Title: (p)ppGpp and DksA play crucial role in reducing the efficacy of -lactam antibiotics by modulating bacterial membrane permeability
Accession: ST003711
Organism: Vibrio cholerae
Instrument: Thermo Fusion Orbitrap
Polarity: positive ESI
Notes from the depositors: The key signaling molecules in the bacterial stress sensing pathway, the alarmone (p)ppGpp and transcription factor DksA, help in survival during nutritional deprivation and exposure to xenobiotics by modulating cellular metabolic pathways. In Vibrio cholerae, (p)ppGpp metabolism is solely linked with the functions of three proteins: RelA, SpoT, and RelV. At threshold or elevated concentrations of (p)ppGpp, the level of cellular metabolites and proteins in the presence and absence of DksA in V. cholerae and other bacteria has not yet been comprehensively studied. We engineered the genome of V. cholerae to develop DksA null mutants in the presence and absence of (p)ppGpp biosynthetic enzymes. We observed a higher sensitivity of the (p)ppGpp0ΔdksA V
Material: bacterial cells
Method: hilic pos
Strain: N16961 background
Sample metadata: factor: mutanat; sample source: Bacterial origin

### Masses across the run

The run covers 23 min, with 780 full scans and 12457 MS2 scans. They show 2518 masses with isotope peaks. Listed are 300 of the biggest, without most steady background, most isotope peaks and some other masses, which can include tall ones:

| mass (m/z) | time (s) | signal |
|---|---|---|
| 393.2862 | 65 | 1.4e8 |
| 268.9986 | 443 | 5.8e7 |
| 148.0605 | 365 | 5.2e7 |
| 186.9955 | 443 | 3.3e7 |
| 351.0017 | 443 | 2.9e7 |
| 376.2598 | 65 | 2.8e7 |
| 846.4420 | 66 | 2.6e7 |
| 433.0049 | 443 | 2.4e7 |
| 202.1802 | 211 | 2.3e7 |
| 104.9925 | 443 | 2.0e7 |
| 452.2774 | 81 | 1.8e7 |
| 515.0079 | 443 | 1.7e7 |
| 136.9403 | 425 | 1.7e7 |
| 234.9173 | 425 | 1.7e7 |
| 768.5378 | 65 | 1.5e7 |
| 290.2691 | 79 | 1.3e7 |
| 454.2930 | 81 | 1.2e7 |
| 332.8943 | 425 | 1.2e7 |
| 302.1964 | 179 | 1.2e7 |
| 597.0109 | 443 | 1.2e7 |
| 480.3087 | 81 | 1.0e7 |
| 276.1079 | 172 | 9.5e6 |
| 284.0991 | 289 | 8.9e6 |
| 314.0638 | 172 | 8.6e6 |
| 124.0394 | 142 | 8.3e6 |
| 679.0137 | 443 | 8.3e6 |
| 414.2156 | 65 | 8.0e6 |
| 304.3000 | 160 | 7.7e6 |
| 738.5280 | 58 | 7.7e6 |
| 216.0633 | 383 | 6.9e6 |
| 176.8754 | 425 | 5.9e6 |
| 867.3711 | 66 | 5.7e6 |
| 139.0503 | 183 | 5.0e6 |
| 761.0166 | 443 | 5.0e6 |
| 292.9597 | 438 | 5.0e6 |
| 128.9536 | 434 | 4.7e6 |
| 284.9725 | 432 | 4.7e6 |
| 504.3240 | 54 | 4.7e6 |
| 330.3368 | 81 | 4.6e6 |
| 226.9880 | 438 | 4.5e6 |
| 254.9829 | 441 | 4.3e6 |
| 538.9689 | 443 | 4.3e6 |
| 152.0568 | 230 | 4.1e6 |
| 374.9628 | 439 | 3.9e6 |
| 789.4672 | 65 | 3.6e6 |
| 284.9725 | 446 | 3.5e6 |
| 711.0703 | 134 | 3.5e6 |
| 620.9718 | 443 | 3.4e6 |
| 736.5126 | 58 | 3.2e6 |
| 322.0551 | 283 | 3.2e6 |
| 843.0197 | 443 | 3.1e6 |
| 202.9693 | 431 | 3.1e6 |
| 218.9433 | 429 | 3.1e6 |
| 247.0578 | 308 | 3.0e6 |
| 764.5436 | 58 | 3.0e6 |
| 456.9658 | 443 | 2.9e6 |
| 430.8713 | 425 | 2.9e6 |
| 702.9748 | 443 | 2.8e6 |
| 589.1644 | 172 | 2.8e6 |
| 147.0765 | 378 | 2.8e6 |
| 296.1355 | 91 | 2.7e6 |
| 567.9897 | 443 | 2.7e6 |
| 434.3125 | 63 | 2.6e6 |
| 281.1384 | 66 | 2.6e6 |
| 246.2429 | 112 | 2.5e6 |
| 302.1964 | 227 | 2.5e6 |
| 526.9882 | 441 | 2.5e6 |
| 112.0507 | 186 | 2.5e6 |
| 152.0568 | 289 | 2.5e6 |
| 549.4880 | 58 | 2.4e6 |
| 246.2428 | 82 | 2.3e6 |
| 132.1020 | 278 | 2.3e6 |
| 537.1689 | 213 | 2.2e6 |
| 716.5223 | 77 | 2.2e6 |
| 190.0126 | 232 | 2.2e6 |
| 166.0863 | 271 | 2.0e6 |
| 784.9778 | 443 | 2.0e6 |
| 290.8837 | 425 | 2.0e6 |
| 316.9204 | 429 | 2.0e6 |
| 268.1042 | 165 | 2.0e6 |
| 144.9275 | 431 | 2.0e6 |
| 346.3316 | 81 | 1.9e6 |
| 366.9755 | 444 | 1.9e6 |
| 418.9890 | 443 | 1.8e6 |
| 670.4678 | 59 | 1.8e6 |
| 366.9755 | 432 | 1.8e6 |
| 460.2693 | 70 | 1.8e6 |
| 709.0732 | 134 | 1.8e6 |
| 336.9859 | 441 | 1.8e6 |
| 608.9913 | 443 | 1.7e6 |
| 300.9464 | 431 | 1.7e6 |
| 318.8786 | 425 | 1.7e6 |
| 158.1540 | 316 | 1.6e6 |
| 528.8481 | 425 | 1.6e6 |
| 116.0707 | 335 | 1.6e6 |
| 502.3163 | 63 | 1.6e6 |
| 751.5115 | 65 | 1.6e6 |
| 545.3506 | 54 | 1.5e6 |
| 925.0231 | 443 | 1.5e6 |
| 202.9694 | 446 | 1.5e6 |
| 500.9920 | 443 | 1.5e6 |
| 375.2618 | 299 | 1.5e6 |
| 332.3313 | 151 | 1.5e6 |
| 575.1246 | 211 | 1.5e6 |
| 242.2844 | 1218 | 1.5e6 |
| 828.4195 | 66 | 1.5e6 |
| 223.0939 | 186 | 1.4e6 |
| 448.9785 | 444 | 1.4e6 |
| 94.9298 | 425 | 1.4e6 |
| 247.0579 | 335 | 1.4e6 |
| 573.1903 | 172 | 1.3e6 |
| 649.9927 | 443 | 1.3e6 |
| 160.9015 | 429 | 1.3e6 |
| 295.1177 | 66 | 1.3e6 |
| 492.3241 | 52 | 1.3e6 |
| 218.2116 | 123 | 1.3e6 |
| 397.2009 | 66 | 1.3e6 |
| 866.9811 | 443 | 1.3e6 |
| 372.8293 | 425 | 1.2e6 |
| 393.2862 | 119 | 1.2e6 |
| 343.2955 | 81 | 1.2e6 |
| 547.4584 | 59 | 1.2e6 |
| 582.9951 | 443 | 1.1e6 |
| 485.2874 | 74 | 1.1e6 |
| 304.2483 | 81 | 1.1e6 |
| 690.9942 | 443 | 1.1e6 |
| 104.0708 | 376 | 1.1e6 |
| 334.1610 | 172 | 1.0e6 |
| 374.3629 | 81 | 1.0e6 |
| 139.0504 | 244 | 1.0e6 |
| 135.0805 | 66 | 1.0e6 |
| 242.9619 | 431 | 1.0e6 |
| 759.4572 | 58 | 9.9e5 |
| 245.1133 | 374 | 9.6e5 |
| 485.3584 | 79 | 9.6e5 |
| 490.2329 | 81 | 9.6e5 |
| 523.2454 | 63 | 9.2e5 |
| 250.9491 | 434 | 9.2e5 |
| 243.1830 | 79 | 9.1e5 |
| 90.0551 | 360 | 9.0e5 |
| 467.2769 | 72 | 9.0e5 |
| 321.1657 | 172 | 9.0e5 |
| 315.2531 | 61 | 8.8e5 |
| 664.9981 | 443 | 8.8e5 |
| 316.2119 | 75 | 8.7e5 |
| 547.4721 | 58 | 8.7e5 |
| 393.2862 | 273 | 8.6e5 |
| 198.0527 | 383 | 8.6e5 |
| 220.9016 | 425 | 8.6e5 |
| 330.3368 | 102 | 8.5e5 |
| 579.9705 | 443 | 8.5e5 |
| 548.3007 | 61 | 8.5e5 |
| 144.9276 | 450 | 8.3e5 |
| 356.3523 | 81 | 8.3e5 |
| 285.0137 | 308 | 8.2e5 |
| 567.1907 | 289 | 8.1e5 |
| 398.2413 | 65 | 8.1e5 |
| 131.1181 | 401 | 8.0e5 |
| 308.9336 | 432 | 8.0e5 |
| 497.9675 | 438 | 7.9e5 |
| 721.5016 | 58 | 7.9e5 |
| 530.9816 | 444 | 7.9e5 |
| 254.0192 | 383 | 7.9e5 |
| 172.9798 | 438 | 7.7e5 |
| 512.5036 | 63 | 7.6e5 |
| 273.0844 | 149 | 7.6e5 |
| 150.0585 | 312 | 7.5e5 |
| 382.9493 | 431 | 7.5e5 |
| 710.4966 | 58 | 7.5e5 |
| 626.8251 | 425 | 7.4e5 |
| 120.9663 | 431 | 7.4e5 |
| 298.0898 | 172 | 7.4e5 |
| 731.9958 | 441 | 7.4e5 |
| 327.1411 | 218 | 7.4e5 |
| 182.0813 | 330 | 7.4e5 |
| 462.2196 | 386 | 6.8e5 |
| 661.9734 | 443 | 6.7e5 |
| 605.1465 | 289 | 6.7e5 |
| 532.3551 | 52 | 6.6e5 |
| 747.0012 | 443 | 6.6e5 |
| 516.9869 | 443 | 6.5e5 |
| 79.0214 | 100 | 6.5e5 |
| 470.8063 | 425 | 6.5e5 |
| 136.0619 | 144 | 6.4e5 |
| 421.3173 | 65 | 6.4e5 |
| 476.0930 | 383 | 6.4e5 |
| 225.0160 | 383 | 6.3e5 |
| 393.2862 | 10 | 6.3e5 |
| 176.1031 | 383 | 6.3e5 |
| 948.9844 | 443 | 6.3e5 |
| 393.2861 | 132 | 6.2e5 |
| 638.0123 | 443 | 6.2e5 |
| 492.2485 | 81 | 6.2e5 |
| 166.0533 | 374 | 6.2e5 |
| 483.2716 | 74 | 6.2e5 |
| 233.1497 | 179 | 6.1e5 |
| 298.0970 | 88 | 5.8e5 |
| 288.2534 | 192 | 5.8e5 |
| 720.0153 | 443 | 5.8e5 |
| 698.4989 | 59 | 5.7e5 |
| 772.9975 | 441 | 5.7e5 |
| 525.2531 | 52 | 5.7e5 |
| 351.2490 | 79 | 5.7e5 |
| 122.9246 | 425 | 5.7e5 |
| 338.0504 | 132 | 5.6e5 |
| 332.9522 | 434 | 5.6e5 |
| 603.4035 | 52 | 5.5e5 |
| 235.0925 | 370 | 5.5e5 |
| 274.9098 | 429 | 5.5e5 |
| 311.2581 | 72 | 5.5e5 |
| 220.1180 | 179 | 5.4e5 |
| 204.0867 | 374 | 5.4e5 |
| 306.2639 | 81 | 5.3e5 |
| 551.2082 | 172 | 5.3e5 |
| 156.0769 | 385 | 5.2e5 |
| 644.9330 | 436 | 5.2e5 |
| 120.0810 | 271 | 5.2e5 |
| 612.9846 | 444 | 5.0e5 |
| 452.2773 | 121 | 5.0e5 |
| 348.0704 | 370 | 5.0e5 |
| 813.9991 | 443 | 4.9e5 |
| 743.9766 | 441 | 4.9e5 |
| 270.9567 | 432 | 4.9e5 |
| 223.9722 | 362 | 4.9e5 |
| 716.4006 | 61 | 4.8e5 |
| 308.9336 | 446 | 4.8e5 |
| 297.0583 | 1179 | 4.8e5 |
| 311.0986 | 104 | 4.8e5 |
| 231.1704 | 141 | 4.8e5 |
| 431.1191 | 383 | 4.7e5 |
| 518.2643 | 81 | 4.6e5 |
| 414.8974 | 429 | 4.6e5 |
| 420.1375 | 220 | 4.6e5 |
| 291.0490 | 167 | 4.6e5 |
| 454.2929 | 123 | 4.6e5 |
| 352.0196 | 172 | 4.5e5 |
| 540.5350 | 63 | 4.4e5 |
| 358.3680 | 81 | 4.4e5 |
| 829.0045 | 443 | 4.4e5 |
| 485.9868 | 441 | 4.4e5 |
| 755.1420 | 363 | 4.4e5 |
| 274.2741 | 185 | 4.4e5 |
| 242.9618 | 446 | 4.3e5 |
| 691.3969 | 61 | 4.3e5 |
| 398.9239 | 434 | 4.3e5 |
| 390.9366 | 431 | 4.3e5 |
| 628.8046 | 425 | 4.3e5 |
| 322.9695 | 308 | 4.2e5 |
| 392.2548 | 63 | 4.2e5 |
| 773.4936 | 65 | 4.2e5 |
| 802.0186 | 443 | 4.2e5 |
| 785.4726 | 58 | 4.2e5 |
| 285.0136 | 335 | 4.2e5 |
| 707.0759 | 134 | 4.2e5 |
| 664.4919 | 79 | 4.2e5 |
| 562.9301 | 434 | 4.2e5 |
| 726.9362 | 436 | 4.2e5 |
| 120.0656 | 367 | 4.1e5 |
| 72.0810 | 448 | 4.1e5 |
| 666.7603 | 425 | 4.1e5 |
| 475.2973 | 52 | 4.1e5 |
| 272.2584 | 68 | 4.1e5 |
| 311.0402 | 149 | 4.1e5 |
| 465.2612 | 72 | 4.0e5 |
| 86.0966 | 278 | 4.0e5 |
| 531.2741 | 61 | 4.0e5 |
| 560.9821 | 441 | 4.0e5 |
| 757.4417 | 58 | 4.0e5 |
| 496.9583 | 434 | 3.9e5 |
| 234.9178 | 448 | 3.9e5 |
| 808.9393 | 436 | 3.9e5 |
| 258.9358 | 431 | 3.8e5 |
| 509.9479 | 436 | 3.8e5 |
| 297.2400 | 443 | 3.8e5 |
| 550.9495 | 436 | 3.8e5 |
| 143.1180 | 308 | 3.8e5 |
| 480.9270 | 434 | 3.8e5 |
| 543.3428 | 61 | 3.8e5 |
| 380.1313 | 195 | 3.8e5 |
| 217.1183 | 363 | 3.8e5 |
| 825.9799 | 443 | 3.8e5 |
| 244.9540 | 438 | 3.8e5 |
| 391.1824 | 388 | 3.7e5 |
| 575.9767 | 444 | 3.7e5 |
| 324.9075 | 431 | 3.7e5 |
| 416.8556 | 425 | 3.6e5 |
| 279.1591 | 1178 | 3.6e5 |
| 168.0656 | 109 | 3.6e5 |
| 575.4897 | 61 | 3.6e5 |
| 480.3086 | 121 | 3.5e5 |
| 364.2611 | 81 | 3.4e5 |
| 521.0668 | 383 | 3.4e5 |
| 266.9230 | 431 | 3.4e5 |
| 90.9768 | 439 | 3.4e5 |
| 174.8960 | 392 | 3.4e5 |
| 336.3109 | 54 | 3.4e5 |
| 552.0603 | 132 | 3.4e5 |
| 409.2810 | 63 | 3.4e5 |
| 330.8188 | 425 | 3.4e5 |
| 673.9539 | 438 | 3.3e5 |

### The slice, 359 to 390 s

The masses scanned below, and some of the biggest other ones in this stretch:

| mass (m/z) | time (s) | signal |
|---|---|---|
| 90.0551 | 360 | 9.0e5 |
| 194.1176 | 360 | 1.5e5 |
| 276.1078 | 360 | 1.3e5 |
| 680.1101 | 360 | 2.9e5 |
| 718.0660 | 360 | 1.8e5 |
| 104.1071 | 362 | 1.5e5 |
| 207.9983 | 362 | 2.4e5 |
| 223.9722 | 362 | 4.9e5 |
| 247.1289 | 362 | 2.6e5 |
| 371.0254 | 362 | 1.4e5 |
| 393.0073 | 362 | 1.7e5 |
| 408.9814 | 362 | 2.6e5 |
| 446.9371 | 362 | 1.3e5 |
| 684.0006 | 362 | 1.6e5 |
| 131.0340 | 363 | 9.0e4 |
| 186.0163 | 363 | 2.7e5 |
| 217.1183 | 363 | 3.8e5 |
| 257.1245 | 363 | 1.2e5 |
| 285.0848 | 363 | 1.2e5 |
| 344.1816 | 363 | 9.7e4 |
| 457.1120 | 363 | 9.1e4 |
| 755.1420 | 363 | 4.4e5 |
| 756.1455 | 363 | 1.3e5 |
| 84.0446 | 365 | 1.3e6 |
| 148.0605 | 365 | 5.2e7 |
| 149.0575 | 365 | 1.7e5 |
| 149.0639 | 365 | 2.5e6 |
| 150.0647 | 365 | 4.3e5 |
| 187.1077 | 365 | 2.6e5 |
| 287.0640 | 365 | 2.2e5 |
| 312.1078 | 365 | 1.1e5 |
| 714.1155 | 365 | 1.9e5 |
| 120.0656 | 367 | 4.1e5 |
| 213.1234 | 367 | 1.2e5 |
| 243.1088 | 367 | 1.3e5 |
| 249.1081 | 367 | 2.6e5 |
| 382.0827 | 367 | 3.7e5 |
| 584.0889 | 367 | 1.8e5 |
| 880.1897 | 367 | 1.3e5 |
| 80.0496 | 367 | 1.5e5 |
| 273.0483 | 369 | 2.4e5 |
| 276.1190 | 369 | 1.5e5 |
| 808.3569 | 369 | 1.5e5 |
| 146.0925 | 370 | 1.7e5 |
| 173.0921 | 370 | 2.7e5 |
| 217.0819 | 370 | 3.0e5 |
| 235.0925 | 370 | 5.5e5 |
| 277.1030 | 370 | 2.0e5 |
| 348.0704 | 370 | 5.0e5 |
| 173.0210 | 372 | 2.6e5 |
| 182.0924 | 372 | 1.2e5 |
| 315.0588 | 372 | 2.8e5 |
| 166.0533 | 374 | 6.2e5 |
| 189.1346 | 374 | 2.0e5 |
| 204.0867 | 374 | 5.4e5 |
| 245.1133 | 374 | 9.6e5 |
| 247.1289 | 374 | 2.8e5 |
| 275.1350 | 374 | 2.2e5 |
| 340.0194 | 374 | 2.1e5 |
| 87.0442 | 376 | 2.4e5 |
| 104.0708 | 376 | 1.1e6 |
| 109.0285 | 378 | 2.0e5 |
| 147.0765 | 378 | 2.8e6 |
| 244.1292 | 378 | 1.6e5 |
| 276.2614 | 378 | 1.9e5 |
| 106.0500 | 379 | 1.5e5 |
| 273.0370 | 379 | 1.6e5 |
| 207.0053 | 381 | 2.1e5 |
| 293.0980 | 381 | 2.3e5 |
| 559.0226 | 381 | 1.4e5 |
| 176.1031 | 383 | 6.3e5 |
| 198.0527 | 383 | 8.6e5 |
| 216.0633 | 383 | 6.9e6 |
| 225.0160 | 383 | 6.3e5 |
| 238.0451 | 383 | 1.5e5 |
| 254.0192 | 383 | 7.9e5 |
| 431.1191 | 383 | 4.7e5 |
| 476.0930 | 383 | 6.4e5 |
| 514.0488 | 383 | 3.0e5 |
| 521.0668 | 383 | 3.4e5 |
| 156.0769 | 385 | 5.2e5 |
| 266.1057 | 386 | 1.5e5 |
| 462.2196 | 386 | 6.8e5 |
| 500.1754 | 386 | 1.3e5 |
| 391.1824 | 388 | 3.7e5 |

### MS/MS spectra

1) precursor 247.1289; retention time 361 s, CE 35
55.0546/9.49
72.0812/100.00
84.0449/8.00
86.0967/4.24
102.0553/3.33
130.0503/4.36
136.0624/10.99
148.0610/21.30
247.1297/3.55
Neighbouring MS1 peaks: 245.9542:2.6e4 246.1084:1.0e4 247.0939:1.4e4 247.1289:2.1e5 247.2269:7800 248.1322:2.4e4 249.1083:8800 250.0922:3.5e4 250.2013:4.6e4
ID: Val-Glu, C10H18N2O5, [M+H]+, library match (level 2). SMILES CC(C)C(N)C(=O)NC(CCC(=O)O)C(=O)O.
Peak formulas, by exact mass:
- m/z 55.0546 C4H7+ (C6H12N2O5 lost)
- m/z 72.0812 C4H10N+ valine immonium
- m/z 84.0449 C4H6NO+ (C6H13NO4 lost)
- m/z 102.0553 C4H8NO2+ (C6H11NO3 lost)
- m/z 130.0503 C5H8NO3+ (C5H11NO2 lost)
- m/z 148.0610 C5H10NO4+ (*NC(CCC(=O)O)C(=O)O)
- m/z 247.1297 C10H19N2O5+ (precursor)

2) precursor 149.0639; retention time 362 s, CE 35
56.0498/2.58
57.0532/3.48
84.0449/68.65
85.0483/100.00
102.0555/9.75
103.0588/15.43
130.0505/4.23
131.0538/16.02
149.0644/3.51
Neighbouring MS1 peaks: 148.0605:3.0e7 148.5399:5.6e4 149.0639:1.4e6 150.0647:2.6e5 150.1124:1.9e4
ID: Ion formula C5H10NO4+; adduct and structure open. The selected precursor is its M+1 isotope peak.

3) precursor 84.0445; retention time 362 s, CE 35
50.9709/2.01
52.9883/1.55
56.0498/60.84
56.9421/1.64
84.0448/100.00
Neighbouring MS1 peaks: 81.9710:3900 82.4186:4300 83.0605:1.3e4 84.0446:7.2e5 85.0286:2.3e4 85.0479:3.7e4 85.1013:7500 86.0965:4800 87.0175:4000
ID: Ion formula C4H6NO+; adduct and structure open. May be an in-source fragment. Estimated probability 0.98.
Peak formulas, by exact mass:
- m/z 56.0498 C3H6N+ (CO lost)
- m/z 84.0448 C4H6NO+ (precursor)

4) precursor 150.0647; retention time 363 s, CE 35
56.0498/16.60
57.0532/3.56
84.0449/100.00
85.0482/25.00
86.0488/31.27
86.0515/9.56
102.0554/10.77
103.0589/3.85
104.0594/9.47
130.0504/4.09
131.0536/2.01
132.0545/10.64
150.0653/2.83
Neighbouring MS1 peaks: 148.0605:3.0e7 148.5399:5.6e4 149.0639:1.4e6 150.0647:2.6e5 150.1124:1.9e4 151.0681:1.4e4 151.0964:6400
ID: Neutral losses: H2O to 132.0545, CH2O2 + H2O to 86.0488. No formula scored well. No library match.

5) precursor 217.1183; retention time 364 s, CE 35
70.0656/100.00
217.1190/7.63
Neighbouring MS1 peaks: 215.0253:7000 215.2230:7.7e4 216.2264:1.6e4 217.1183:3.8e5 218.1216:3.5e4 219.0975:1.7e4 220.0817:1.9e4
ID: Ion C9H17N2O4+, likely [M+H]+ of C9H16N2O4; structure open. Estimated probability 0.93. Class: Carboxylic acids and derivatives. This scan alone may not settle the call.
Candidates for C9H16N2O4 [M+H]+, with the chance of each:
- prolylthreonine, CC(O)C(NC(=O)C1CCCN1)C(=O)O 0.42
- H-thr-pro-oh, CC(O)C(N)C(=O)N1CCCC1C(=O)O 0.04
- other 0.54
Peak formulas, by exact mass:
- m/z 70.0656 C4H8N+ (C5H9NO4 lost)
- m/z 217.1190 C9H17N2O4+ (precursor)

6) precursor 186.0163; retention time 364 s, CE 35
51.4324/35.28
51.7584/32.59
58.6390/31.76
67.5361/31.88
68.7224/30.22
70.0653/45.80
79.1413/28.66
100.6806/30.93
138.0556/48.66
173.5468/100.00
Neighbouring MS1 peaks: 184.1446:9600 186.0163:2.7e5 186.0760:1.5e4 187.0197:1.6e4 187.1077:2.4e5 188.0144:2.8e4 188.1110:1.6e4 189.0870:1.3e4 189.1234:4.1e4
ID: Ion formula C5H9KNO4+; adduct and structure open. This ion alone may not settle the call. Much of the strong signal is not assigned to this ion.

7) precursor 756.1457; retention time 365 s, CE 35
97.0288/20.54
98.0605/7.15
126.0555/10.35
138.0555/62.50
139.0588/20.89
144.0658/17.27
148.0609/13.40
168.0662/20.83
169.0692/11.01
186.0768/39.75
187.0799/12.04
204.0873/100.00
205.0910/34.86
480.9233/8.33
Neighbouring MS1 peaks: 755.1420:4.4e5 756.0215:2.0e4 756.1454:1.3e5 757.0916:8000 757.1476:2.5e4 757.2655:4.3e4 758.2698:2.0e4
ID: No formula scored well. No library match.

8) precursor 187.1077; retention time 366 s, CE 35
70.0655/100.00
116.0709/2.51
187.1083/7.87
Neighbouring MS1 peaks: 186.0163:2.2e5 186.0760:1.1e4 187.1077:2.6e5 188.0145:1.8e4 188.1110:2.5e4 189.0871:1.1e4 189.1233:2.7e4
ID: Tentatively Alanyl-proline, CC(N)C(=O)N1CCCC1C(=O)O or a related isomer (C8H14N2O3, [M+H]+). Estimated probability 0.61. Class: Carboxylic acids and derivatives.
Peak formulas, by exact mass:
- m/z 70.0655 C4H8N+ (C4H7NO3 lost)
- m/z 187.1083 C8H15N2O3+ (precursor)

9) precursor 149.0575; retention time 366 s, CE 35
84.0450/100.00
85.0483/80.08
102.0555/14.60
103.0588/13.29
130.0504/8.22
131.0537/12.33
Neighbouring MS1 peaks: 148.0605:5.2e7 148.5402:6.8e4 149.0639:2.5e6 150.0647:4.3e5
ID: No formula scored well. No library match. The spectrum may be mixed.

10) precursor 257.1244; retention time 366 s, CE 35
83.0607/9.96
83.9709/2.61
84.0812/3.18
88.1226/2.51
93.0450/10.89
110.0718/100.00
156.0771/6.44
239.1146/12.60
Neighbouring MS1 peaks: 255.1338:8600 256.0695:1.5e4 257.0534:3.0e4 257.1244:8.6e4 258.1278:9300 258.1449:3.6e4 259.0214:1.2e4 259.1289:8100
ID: Ion C10H17N4O4+, likely [M+H]+ of C10H16N4O4; structure open. Estimated probability 0.99. Class: Carboxylic acids and derivatives.
Candidates for C10H16N4O4 [M+H]+, with the chance of each:
- Histidylthreonine, CC(O)C(NC(=O)C(N)Cc1c[nH]cn1)C(=O)O 0.42
- Thr-His, CC(O)C(N)C(=O)NC(Cc1cnc[nH]1)C(=O)O 0.07
- other 0.51
Peak formulas, by exact mass:
- m/z 83.0607 C4H7N2+ (C6H10N2O4 lost)
- m/z 93.0450 C5H5N2+ (C5H12N2O4 lost)
- m/z 110.0718 C5H8N3+ (C5H9NO4 lost)
- m/z 156.0771 C6H10N3O2+ (C4H7NO2 lost)
- m/z 239.1146 C10H15N4O3+ (H2O lost)

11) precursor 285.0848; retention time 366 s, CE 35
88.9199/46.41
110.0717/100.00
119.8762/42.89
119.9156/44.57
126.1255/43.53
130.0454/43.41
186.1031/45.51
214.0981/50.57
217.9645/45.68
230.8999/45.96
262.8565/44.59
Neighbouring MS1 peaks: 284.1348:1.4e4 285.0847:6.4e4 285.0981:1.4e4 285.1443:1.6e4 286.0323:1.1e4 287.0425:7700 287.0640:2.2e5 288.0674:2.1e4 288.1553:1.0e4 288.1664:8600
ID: Comes out with scan 1, and the two masses fit one molecule, C10H18N2O5, as [M+H]+ there and [M+K]+ here. The ion is then C10H18KN2O5+.

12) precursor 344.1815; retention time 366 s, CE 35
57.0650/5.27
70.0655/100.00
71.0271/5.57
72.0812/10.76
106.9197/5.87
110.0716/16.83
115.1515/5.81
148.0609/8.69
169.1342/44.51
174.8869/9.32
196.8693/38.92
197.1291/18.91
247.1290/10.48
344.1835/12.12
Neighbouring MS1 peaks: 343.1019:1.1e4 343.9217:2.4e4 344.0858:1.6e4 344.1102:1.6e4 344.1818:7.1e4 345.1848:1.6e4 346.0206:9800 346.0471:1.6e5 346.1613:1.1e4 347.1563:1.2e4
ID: [M+H]+ of C15H25N3O6; probably Pro-Val-Glu, CC(C)C(NC(=O)C1CCCN1)C(=O)NC(CCC(=O)O)C(=O)O or a near isomer. Estimated probability 0.70.
Peak formulas, by exact mass:
- m/z 70.0655 C4H8N+
- m/z 72.0812 C4H10N+
- m/z 110.0716 C5H8N3+
- m/z 148.0609 C5H10NO4+ (C10H16N2O2 lost)
- m/z 169.1342 C9H17N2O+ (C6H9NO5 lost)
- m/z 197.1291 C10H17N2O2+ (C5H9NO4 lost)
- m/z 247.1290 C10H19N2O5+ (C5H7NO lost)
- m/z 344.1835 C15H26N3O6+ (precursor)

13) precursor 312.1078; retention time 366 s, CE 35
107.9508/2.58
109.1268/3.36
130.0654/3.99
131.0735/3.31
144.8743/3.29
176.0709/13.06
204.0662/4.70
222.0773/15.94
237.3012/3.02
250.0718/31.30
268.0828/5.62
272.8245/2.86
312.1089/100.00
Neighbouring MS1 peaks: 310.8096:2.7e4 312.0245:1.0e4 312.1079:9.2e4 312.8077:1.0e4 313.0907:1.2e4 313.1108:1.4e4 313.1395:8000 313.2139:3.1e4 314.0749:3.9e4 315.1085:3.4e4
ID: Tentative composition C14H18NO7+. Estimated probability 0.81.
Candidates for C14H17NO7 [M+H]+, with the chance of each:
- C=C(C(=O)OCC)C(O)c1cc(OC)c(OC)cc1[N+](=O)[O-] 0.17
- C=C(C(=O)OCC)C(O)c1ccc(OC)c(OC)c1[N+](=O)[O-] 0.11
- COC(=O)C1=C(OC)N2CCCC23C(=O)COC13C(=O)OC 0.08
- other 0.64
Peak formulas, by exact mass:
- m/z 130.0654 C9H8N+ (C5H10O7 lost)
- m/z 131.0735 C9H9N+•
- m/z 176.0709 C10H10NO2+ (C4H8O5 lost)
- m/z 204.0662 C11H10NO3+ (C3H8O4 lost)
- m/z 222.0773 C11H12NO4+ (C3H6O3 lost)
- m/z 250.0718 C12H12NO5+ (C2H6O2 lost)
- m/z 268.0828 C12H14NO6+ (C2H4O lost)
- m/z 312.1089 C14H18NO7+ (precursor)

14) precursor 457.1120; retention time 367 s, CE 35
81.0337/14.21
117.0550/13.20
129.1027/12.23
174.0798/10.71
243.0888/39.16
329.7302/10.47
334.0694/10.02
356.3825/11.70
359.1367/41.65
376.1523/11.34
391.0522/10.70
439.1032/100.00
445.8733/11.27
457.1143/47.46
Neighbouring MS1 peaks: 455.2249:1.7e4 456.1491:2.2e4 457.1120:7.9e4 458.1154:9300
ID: [M+H]+ of C17H21N4O9P, probably flavin mononucleotide, Cc1cc2nc3c(O)nc(=O)nc-3n(CC(O)C(O)C(O)COP(=O)(O)O)c2cc1C. Estimated probability 0.70. Class: Pteridines and derivatives.
Candidates for C17H21N4O9P [M+H]+, with the chance of each:
- flavin mononucleotide, Cc1cc2nc3c(O)nc(=O)nc-3n(CC(O)C(O)C(O)COP(=O)(O)O)c2cc1C 0.70
- Cc1cc2nc3c(=O)[nH]c(=O)nc-3n(CC(O)C(OP(=O)(O)O)C(O)CO)c2cc1C 0.08
- Cc1cc2nc3c(=O)[nH]c(=O)nc-3n(CC(O)C(O)C(CO)OP(=O)(O)O)c2cc1C 0.06
- Cc1ccc2c(nc3c(=O)[nH]c(=O)nc-3n2CC(O)C(O)C(O)COP(=O)(O)O)c1C 0.04
- Cc1cc2nc3c(=O)n(P(=O)(O)O)c(=O)nc-3n(CC(O)C(O)C(O)CO)c2cc1C 0.04
- other 0.08
Peak formulas, by exact mass:
- m/z 81.0337 C5H5O+
- m/z 117.0550 C5H9O3+
- m/z 129.1027 C6H13N2O+
- m/z 243.0888 C12H11N4O2+ (*n1c2nc(=O)nc(O)c-2nc2cc(C)c(C)cc21)
- m/z 359.1367 C17H19N4O5+ (*CC(O)C(O)C(O)Cn1c2nc(=O)nc(O)c-2nc2cc(C)c(C)cc21)
- m/z 439.1032 C17H20N4O8P+ (H2O lost)
- m/z 457.1143 C17H22N4O9P+ (precursor)

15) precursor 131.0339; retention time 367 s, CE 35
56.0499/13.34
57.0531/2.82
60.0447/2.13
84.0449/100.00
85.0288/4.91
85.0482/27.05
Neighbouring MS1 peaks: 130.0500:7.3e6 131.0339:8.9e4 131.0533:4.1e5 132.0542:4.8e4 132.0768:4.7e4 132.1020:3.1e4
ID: Ion C5H7O4+, likely [M+H]+ of C5H6O4; structure open. Much of the strong signal is not assigned to this ion. The spectrum may be mixed.

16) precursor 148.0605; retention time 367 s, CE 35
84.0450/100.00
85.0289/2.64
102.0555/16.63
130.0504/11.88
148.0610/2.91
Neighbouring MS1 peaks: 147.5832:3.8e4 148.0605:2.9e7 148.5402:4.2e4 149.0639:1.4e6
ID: [M+H]+ of glutamic acid (C5H9NO4); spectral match. NC(CCC(=O)O)C(=O)O Stereochemistry is not determined.
Peak formulas, by exact mass:
- m/z 84.0450 C4H6NO+ (CH2O2 + H2O lost)
- m/z 85.0289 C4H5O2+ (CH5NO2 lost)
- m/z 102.0555 C4H8NO2+ (CH2O2 lost)
- m/z 130.0504 C5H8NO3+ (H2O lost)
- m/z 148.0610 C5H10NO4+ (precursor)

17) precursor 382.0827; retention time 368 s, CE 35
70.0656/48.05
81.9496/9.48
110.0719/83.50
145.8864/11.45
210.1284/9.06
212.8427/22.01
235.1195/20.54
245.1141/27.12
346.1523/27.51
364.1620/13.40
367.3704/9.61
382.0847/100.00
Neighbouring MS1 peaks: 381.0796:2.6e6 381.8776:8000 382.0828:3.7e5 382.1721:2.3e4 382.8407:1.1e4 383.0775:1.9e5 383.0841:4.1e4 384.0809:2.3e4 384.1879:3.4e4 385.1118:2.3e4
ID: No formula scored well. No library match.

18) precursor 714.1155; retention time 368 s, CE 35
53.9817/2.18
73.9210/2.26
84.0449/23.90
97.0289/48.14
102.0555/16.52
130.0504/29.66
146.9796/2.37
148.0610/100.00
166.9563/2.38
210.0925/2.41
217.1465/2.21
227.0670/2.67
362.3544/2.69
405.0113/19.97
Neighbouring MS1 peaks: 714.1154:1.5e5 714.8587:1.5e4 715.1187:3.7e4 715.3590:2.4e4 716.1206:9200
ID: No formula scored well. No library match.

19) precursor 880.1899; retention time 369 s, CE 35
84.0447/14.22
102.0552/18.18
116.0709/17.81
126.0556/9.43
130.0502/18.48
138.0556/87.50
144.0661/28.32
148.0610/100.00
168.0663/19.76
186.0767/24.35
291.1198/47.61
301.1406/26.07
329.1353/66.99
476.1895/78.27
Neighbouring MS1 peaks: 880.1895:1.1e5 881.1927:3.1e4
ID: Tentatively UDP-N-acetylmuramoyl-alanyl-glutamate, CC(=O)NC1C(OP(=O)(O)OP(=O)(O)OCC2OC(n3ccc(=O)[nH]c3=O)C(O)C2O)OC(CO)C(O)C1OC(C)C(=O)NC(C)C(=O)NC(CCC(=O)O)C(=O)O or a related isomer (C28H43N5O23P2, [M+H]+). Estimated probability 0.53.
Peak formulas, by exact mass:
- m/z 84.0447 C4H6NO+
- m/z 102.0552 C4H8NO2+
- m/z 116.0709 C5H10NO2+
- m/z 126.0556 C6H8NO2+
- m/z 130.0502 C5H8NO3+
- m/z 138.0556 C7H8NO2+
- m/z 144.0661 C6H10NO3+
- m/z 148.0610 C5H10NO4+
- m/z 168.0663 C8H10NO3+
- m/z 301.1406 C13H21N2O6+

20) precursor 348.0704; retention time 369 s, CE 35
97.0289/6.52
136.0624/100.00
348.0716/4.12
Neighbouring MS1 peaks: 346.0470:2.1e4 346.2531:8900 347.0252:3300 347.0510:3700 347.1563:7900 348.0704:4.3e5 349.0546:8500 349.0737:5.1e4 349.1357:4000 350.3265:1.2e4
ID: Tentatively adenosine 5'-monophosphate, Nc1ncnc2c1ncn2C1OC(COP(=O)(O)O)C(O)C1O or a related isomer (C10H14N5O7P, [M+H]+). This scan alone may not settle the call. Estimated probability 0.60.
Candidates, with the chance of each:
- adenosine 5'-monophosphate, Nc1ncnc2c1ncn2C1OC(COP(=O)(O)O)C(O)C1O as [M+H]+ 0.39
- 2'-Adenylic acid, Nc1ncnc2c1ncn2C1OC(CO)C(O)C1OP(=O)(O)O as [M+H]+ 0.10
- 3'-AMP, Nc1ncnc2c1ncn2C1OC(CO)C(OP(=O)(O)O)C1O as [M+H]+ 0.04
- Alpha-adenosine monophosphate, Nc1ncnc2ncn(C3OC(COP(=O)(O)O)C(O)C3O)c12 as [M+H]+ 0.03
- Nc1ncnc2c1ncn2C1OC(CO)C(O[P+](O)(O)O)C1O as [M]+ 0.03
- other 0.41
Peak formulas, by exact mass:
- m/z 97.0289 C5H5O2+
- m/z 136.0624 C5H6N5+
- m/z 348.0716 C10H15N5O7P+ (precursor)

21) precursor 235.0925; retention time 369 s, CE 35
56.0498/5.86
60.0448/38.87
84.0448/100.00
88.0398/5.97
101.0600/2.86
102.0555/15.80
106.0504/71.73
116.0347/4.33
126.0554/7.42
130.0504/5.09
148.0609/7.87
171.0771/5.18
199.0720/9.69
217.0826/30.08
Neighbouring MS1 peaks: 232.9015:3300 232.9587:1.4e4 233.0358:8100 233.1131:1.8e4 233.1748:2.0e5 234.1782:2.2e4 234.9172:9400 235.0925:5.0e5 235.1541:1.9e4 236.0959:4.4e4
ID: Tentatively H-glu-ser-oh, NC(CCC(=O)O)C(=O)NC(CO)C(=O)O or a related isomer (C8H14N2O6, [M+H]+). Estimated probability 0.70. Class: Carboxylic acids and derivatives.
Peak formulas, by exact mass:
- m/z 56.0498 C3H6N+ (C5H9NO6 lost)
- m/z 60.0448 C2H6NO+ (C6H9NO5 lost)
- m/z 84.0448 C4H6NO+ (C4H9NO5 lost)
- m/z 88.0398 C3H6NO2+ (C5H9NO4 lost)
- m/z 102.0555 C4H8NO2+ (C4H7NO4 lost)
- m/z 106.0504 C3H8NO3+ (C5H7NO3 lost)
- m/z 116.0347 C4H6NO3+ (C4H9NO3 lost)
- m/z 126.0554 C6H8NO2+ (C2H7NO4 lost)
- m/z 130.0504 C5H8NO3+ (C3H7NO3 lost)
- m/z 148.0609 C5H10NO4+ (C3H5NO2 lost)
- m/z 171.0771 C7H11N2O3+ (CH2O2 + H2O lost)
- m/z 199.0720 C8H11N2O4+ (2 H2O lost)
- m/z 217.0826 C8H13N2O5+ (H2O lost)

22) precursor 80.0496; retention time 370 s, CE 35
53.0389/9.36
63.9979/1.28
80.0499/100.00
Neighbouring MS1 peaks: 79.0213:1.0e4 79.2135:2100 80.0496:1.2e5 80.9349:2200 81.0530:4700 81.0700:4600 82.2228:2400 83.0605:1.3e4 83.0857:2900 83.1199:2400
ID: Ion formula C5H6N+; adduct and structure open. Estimated probability 0.99.
Peak formulas, by exact mass:
- m/z 53.0389 C4H5+ (HCN lost)
- m/z 80.0499 C5H6N+ (precursor)

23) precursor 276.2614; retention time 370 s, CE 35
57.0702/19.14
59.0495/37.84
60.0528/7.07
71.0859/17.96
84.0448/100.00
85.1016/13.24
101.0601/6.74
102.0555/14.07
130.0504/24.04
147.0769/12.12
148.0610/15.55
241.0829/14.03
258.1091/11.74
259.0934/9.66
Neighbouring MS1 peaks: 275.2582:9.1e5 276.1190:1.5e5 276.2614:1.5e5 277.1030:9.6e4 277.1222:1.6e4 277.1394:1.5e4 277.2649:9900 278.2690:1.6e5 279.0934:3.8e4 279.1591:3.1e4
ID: Ion formula C16H35O3+; adduct and structure open. The selected precursor is its M+1 isotope peak. The spectrum may be mixed.

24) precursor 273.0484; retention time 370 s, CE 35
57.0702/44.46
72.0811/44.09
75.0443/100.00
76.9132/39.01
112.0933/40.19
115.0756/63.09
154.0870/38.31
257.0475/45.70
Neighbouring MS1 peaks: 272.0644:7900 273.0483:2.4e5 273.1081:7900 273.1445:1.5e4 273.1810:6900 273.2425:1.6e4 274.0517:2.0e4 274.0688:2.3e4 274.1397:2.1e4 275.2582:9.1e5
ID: Elutes with scan 21, and together they fit one molecule, C8H14N2O6, as [M+H]+ there and [M+K]+ here. Tentatively H-glu-ser-oh, NC(CCC(=O)O)C(=O)NC(CO)C(=O)O or a related isomer (C8H14N2O6, [M+K]+). Estimated probability 0.64. Class: Carboxylic acids and derivatives. This ion alone may not settle the call.
Peak formulas, by exact mass:
- m/z 57.0702 C4H9+
- m/z 72.0811 C4H10N+
- m/z 75.0443 C3H7O2+ (C5H7KN2O4 lost)
- m/z 115.0756 C6H11O2+ (C2H3KN2O4 lost)

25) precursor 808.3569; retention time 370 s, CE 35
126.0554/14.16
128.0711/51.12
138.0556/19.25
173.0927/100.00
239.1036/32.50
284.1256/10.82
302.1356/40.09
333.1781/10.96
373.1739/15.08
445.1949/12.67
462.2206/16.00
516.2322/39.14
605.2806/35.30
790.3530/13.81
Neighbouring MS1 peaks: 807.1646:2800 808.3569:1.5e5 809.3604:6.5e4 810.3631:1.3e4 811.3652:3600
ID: Tentatively CC(=O)NC1C(O)OC(CO)C(O)C1OC(C)C(=O)NC(C)C(=O)NC(CCC(=O)NC(CCCC(N)C(=O)O)C(=O)NC(C)C(=O)NC(C)C(=O)O)C(=O)O or a related isomer (C32H53N7O17, [M+H]+). Estimated probability 0.63.
Peak formulas, by exact mass:
- m/z 126.0554 C6H8NO2+
- m/z 128.0711 C6H10NO2+
- m/z 138.0556 C7H8NO2+
- m/z 173.0927 C7H13N2O3+
- m/z 239.1036 C11H15N2O4+
- m/z 284.1256 C12H18N3O5+
- m/z 302.1356 C12H20N3O6+
- m/z 333.1781 C13H25N4O6+
- m/z 373.1739 C15H25N4O7+
- m/z 605.2806 C24H41N6O12+

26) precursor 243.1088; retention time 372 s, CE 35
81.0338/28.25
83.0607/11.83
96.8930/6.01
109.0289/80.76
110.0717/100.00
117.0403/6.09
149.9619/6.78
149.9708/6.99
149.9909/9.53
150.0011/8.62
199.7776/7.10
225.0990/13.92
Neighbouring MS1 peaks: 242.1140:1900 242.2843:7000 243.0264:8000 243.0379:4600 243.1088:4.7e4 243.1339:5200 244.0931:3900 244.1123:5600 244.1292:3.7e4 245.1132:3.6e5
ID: Ion formula C9H15N4O4+; adduct and structure open. Estimated probability 1.00.
Peak formulas, by exact mass:
- m/z 81.0338 C5H5O+ (C4H10N4O3 lost)
- m/z 83.0607 C4H7N2+ (C5H8N2O4 lost)
- m/z 109.0289 C6H5O2+ (C3H10N4O2 lost)
- m/z 110.0717 C5H8N3+ (C4H7NO4 lost)
- m/z 225.0990 C9H13N4O3+ (H2O lost)

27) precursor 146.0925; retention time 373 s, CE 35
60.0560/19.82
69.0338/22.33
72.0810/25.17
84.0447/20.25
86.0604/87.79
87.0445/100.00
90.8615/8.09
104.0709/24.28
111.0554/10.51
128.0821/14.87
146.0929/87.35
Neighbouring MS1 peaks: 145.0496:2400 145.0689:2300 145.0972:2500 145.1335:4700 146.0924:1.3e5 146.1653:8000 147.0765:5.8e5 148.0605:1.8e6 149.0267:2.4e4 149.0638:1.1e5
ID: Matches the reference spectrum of 4-guanidinobutanoic acid. Formula C5H11N3O2, ion [M+H]+, structure N=C(N)NCCCC(=O)O. Class: Organic acids and derivatives > Carboxylic acids and derivatives.
Peak formulas, by exact mass:
- m/z 69.0338 C4H5O+ (CH7N3O lost)
- m/z 72.0810 C4H10N+ (CH2N2O2 lost)
- m/z 86.0604 C4H8NO+ (CH4N2O lost)
- m/z 87.0445 C4H7O2+ (*CCCC(=O)O)
- m/z 104.0709 C4H10NO2+ (CH2N2 lost)
- m/z 111.0554 C5H7N2O+ (H2O + NH3 lost)
- m/z 128.0821 C5H10N3O+ (H2O lost)
- m/z 146.0929 C5H12N3O2+ (precursor)

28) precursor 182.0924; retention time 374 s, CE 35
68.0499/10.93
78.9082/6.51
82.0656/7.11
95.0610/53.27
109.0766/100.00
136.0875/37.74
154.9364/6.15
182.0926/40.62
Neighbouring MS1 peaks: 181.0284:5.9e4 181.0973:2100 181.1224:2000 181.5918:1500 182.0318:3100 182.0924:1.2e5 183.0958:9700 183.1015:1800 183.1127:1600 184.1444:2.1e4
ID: Ion C8H12N3O2+, likely [M+H]+ of C8H11N3O2; structure open. Estimated probability 0.98. Class: Carboxylic acids and derivatives.
Candidates for C8H11N3O2 [M+H]+, with the chance of each:
- CC1NC(C(=O)O)Cc2[nH]cnc21 0.36
- CC1(C(=O)O)Cc2nc[nH]c2CN1 0.10
- CC1(C(=O)O)NCCc2[nH]cnc21 0.04
- Cn1cnc2c1CC(C(=O)O)NC2 0.03
- other 0.47
Peak formulas, by exact mass:
- m/z 68.0499 C4H6N+ (C4H6N2O2 lost)
- m/z 82.0656 C5H8N+ (C3H4N2O2 lost)
- m/z 95.0610 C5H7N2+ (C3H5NO2 lost)
- m/z 109.0766 C6H9N2+ (C2H3NO2 lost)
- m/z 136.0875 C7H10N3+ (CH2O2 lost)
- m/z 182.0926 C8H12N3O2+ (precursor)

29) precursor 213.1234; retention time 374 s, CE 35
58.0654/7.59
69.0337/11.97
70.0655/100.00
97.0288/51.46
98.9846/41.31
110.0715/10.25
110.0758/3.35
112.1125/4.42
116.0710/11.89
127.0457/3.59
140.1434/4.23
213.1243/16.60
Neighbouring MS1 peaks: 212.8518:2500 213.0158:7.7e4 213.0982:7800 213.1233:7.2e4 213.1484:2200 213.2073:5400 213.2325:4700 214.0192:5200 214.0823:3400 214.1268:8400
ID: Ion C10H17N2O3+, likely [M+H]+ of C10H16N2O3; structure open. Estimated probability 0.97. Class: Carboxylic acids and derivatives.
Candidates for C10H16N2O3 [M+H]+, with the chance of each:
- Pro-Pro, O=C(O)C1CCCN1C(=O)C1CCCN1 0.50
- other 0.50
Peak formulas, by exact mass:
- m/z 58.0654 C3H8N+ (C7H9NO3 lost)
- m/z 69.0337 C4H5O+ (C6H12N2O2 lost)
- m/z 70.0655 C4H8N+ (C6H9NO3 lost)
- m/z 97.0288 C5H5O2+ (C5H12N2O lost)
- m/z 112.1125 C7H14N+ (C3H3NO3 lost)
- m/z 116.0710 C5H10NO2+ (C5H7NO lost)
- m/z 213.1243 C10H17N2O3+ (precursor)

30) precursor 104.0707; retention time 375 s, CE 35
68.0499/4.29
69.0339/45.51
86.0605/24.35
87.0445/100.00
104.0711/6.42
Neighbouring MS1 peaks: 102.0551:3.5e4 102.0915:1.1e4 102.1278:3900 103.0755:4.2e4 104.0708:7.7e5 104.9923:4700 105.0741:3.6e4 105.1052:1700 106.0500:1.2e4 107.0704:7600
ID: Ion C4H10NO2+, likely [M+H]+ of C4H9NO2; structure open. Estimated probability 0.95.
Candidates for C4H9NO2 [M+H]+, with the chance of each:
- gamma-Aminobutyric acid, NCCCC(=O)O 0.37
- other 0.63
Peak formulas, by exact mass:
- m/z 68.0499 C4H6N+ (2 H2O lost)
- m/z 69.0339 C4H5O+ (H2O + NH3 lost)
- m/z 86.0605 C4H8NO+ (H2O lost)
- m/z 87.0445 C4H7O2+ (NH3 lost)
- m/z 104.0711 C4H10NO2+ (precursor)

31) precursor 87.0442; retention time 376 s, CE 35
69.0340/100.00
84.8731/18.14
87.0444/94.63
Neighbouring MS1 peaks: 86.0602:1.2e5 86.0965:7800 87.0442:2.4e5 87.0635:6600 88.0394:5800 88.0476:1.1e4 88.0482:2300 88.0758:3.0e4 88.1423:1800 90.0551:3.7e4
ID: Elutes with scan 30, and together they fit one molecule, C4H9NO2, as [M+H]+ there and [M+H-NH3]+ here. The ion is then C4H7O2+.
Peak formulas, by exact mass:
- m/z 69.0340 C4H5O+ (H2O lost)
- m/z 87.0444 C4H7O2+ (precursor)

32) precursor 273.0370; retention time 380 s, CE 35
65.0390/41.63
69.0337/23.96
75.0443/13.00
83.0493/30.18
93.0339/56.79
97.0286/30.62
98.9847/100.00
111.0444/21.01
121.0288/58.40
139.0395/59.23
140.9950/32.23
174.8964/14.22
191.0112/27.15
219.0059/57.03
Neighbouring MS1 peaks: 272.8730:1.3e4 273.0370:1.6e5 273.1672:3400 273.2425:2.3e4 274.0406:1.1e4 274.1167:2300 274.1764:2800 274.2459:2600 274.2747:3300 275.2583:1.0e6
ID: Neutral losses: 3 H2O to 219.0059, C5H8O4 to 140.9950. No formula scored well. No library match.

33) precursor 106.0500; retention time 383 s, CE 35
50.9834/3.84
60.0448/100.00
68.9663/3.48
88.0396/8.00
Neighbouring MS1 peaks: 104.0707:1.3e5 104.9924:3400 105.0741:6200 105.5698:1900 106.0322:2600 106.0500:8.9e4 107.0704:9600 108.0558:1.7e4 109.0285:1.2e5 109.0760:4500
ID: Ion C3H8NO3+, likely [M+H]+ of C3H7NO3; structure open. Estimated probability 0.94. Class: Carboxylic acids and derivatives.
Candidates for C3H7NO3 [M+H]+, with the chance of each:
- SERINE, NC(CO)C(=O)O 0.43
- Isoserine, NCC(O)C(=O)O 0.04
- other 0.53
Peak formulas, by exact mass:
- m/z 60.0448 C2H6NO+ (CH2O2 lost)
- m/z 88.0396 C3H6NO2+ (H2O lost)

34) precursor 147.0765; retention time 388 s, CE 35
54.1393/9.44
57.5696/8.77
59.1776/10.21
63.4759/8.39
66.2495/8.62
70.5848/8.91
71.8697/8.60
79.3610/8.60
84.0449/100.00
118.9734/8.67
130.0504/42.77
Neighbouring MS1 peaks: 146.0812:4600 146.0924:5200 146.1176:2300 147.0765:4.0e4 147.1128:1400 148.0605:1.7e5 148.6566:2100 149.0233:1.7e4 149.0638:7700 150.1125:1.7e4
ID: Ion formula C5H11N2O3+; adduct and structure open. May be an in-source fragment. Estimated probability 1.00.
Peak formulas, by exact mass:
- m/z 84.0449 C4H6NO+ (CH5NO2 lost)
- m/z 130.0504 C5H8NO3+ (NH3 lost)

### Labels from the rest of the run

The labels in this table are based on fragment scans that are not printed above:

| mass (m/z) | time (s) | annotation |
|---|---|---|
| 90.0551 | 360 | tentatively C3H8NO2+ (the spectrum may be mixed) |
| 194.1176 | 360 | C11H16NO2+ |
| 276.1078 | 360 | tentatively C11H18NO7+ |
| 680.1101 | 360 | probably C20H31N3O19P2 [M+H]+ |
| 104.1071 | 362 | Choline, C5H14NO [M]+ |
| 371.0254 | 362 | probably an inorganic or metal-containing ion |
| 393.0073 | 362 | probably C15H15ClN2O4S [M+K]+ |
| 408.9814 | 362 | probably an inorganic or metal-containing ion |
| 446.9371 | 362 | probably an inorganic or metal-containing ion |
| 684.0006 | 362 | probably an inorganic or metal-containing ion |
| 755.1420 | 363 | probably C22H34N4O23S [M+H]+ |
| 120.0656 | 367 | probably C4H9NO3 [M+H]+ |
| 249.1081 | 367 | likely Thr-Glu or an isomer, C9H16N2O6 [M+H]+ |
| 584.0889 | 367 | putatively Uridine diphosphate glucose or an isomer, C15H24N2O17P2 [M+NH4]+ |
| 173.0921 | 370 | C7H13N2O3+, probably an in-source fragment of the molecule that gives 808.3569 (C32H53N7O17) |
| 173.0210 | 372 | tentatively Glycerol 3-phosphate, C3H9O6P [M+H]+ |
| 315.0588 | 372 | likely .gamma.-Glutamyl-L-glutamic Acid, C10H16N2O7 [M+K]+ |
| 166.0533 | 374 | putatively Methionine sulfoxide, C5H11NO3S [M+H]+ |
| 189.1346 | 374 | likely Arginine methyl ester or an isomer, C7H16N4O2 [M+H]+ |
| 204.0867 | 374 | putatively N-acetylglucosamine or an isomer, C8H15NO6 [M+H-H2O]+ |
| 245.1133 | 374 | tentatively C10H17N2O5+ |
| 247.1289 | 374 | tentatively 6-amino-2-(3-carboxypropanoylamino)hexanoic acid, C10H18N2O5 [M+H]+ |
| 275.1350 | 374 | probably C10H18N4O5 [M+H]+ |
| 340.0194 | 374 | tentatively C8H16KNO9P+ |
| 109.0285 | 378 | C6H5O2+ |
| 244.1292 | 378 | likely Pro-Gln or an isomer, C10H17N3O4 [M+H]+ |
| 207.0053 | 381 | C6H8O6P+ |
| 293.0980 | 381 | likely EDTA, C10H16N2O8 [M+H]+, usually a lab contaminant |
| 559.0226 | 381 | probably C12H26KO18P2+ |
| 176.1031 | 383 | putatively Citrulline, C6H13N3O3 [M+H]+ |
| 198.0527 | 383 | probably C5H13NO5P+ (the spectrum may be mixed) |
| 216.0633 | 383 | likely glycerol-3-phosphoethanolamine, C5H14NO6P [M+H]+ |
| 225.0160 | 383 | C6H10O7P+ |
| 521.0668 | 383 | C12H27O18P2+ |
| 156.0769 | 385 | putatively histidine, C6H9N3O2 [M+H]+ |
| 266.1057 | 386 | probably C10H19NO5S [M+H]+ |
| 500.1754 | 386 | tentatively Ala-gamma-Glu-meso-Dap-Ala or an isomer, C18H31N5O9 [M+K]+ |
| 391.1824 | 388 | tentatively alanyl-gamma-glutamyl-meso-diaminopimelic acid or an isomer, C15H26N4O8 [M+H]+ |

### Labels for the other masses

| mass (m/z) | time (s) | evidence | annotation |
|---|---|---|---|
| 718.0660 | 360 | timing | probably [M+K]+ of the molecule that gives 680.1101 (C20H31N3O19P2) |
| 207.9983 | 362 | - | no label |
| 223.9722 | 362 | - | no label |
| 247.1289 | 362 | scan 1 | putatively Val-Glu, C10H18N2O5 [M+H]+ |
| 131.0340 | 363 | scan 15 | probably C5H6O4 [M+H]+ (the spectrum may be mixed) |
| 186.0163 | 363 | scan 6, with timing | probably [M+K]+ of the molecule that gives 148.0605 (putatively glutamic acid) |
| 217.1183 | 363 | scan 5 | probably C9H16N2O4 [M+H]+ |
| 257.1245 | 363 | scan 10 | probably C10H16N4O4 [M+H]+ |
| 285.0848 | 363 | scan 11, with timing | probably [M+K]+ of the molecule that gives 247.1289 (putatively Val-Glu) |
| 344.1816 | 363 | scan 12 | likely Pro-Val-Glu or an isomer, C15H25N3O6 [M+H]+ |
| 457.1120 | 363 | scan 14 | likely flavin mononucleotide, C17H21N4O9P [M+H]+ |
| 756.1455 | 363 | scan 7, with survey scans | probably an isotope peak of 755.1420 |
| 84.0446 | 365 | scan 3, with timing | C4H6NO+, probably an in-source fragment of the molecule that gives 148.0605 (putatively glutamic acid) |
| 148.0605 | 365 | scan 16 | putatively glutamic acid, C5H9NO4 [M+H]+ |
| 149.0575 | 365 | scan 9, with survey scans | probably an isotope peak of 148.0605 |
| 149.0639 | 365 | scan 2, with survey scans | probably an isotope peak of 148.0605 |
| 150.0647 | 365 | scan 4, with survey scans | probably an isotope peak of 148.0605 |
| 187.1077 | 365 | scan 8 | tentatively Alanyl-proline or an isomer, C8H14N2O3 [M+H]+ |
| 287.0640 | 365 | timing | probably [M+K]+ of the molecule that gives 249.1081 (likely Thr-Glu or an isomer) |
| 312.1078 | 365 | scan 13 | tentatively C14H18NO7+ |
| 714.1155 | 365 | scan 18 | no label |
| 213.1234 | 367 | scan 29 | probably C10H16N2O3 [M+H]+ |
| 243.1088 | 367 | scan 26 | C9H15N4O4+ |
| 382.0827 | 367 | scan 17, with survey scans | probably an isotope peak of 381.0795 |
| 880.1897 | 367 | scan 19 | tentatively UDP-N-acetylmuramoyl-alanyl-glutamate or an isomer, C28H43N5O23P2 [M+H]+ |
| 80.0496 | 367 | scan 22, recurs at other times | C5H6N+ (perhaps background, or a peak's tail) |
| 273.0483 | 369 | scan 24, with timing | probably [M+K]+ of the molecule that gives 235.0925 (tentatively H-glu-ser-oh or an isomer) |
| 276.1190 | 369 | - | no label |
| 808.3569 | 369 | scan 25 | tentatively CC(=O)NC1C(O)OC(CO)C(O)C1OC(C)C(=O)NC(C)C(=O)NC(CCC(=O)NC(CCCC(N)C(=O)O)C(=O)NC(C)C(=O)NC(C)C(=O)O)C(=O)O or an isomer, C32H53N7O17 [M+H]+ |
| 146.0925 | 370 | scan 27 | putatively 4-guanidinobutanoic acid, C5H11N3O2 [M+H]+ |
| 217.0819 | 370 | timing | probably [M+H-H2O]+ of the molecule that gives 235.0925 (tentatively H-glu-ser-oh or an isomer) |
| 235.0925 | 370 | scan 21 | tentatively H-glu-ser-oh or an isomer, C8H14N2O6 [M+H]+ |
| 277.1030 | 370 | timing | probably [M+H]+ of the molecule that gives 315.0588 (likely .gamma.-Glutamyl-L-glutamic Acid) |
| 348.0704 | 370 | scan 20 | tentatively adenosine 5'-monophosphate or an isomer, C10H14N5O7P [M+H]+ |
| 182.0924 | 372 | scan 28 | probably C8H11N3O2 [M+H]+ |
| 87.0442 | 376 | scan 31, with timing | probably [M+H-NH3]+ of the molecule that gives 104.0708 (C4H9NO2) |
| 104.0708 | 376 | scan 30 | probably C4H9NO2 [M+H]+ |
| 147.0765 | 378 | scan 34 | C5H11N2O3+ |
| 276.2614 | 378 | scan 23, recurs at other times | perhaps an isotope peak of C16H35O3+ (perhaps background, or a peak's tail) |
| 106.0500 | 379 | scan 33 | probably C3H7NO3 [M+H]+ |
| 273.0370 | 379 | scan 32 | no label |
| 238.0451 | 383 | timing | probably [M+Na]+ of the molecule that gives 216.0633 (likely glycerol-3-phosphoethanolamine) |
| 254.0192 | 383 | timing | probably [M+K]+ of the molecule that gives 216.0633 (likely glycerol-3-phosphoethanolamine) |
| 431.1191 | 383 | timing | probably [2M+H]+ of the molecule that gives 216.0633 (likely glycerol-3-phosphoethanolamine) |
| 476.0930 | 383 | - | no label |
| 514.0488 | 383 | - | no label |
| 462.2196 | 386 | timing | probably [M+H]+ of the molecule that gives 500.1754 (tentatively Ala-gamma-Glu-meso-Dap-Ala or an isomer) |

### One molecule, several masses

- At 360 s, 2 masses probably come from one molecule, C20H31N3O19P2: 680.1101 [M+H]+ and 718.0660 [M+K]+.
- At 362 s, 2 masses probably come from one molecule, putatively Val-Glu (C10H18N2O5): 247.1289 [M+H]+ and 285.0848 [M+K]+.
- At 365 s, 3 masses probably come from one molecule, putatively glutamic acid (C5H9NO4): 148.0605 [M+H]+, 186.0163 [M+K]+ and 84.0446 fragment.
- At 367 s, 2 masses probably come from one molecule, likely Thr-Glu or an isomer (C9H16N2O6): 249.1081 [M+H]+ and 287.0640 [M+K]+.
- At 369 s, 2 masses probably come from one molecule, tentatively CC(=O)NC1C(O)OC(CO)C(O)C1OC(C)C(=O)NC(C)C(=O)NC(CCC(=O)NC(CCCC(N)C(=O)O)C(=O)NC(C)C(=O)NC(C)C(=O)O)C(=O)O or an isomer (C32H53N7O17): 808.3569 [M+H]+ and 173.0921 fragment.
- At 370 s, 3 masses probably come from one molecule, tentatively H-glu-ser-oh or an isomer (C8H14N2O6): 235.0925 [M+H]+, 273.0483 [M+K]+ and 217.0819 [M+H-H2O]+.
- At 372 s, 2 masses probably come from one molecule, likely .gamma.-Glutamyl-L-glutamic Acid (C10H16N2O7): 315.0588 [M+K]+ and 277.1030 [M+H]+.
- At 376 s, 2 masses probably come from one molecule, C4H9NO2: 104.0708 [M+H]+ and 87.0442 [M+H-NH3]+.
- At 383 s, 4 masses probably come from one molecule, likely glycerol-3-phosphoethanolamine (C5H14NO6P): 216.0633 [M+H]+, 238.0451 [M+Na]+, 254.0192 [M+K]+ and 431.1191 [2M+H]+.
- At 386 s, 2 masses probably come from one molecule, tentatively Ala-gamma-Glu-meso-Dap-Ala or an isomer (C18H31N5O9): 500.1754 [M+K]+ and 462.2196 [M+H]+.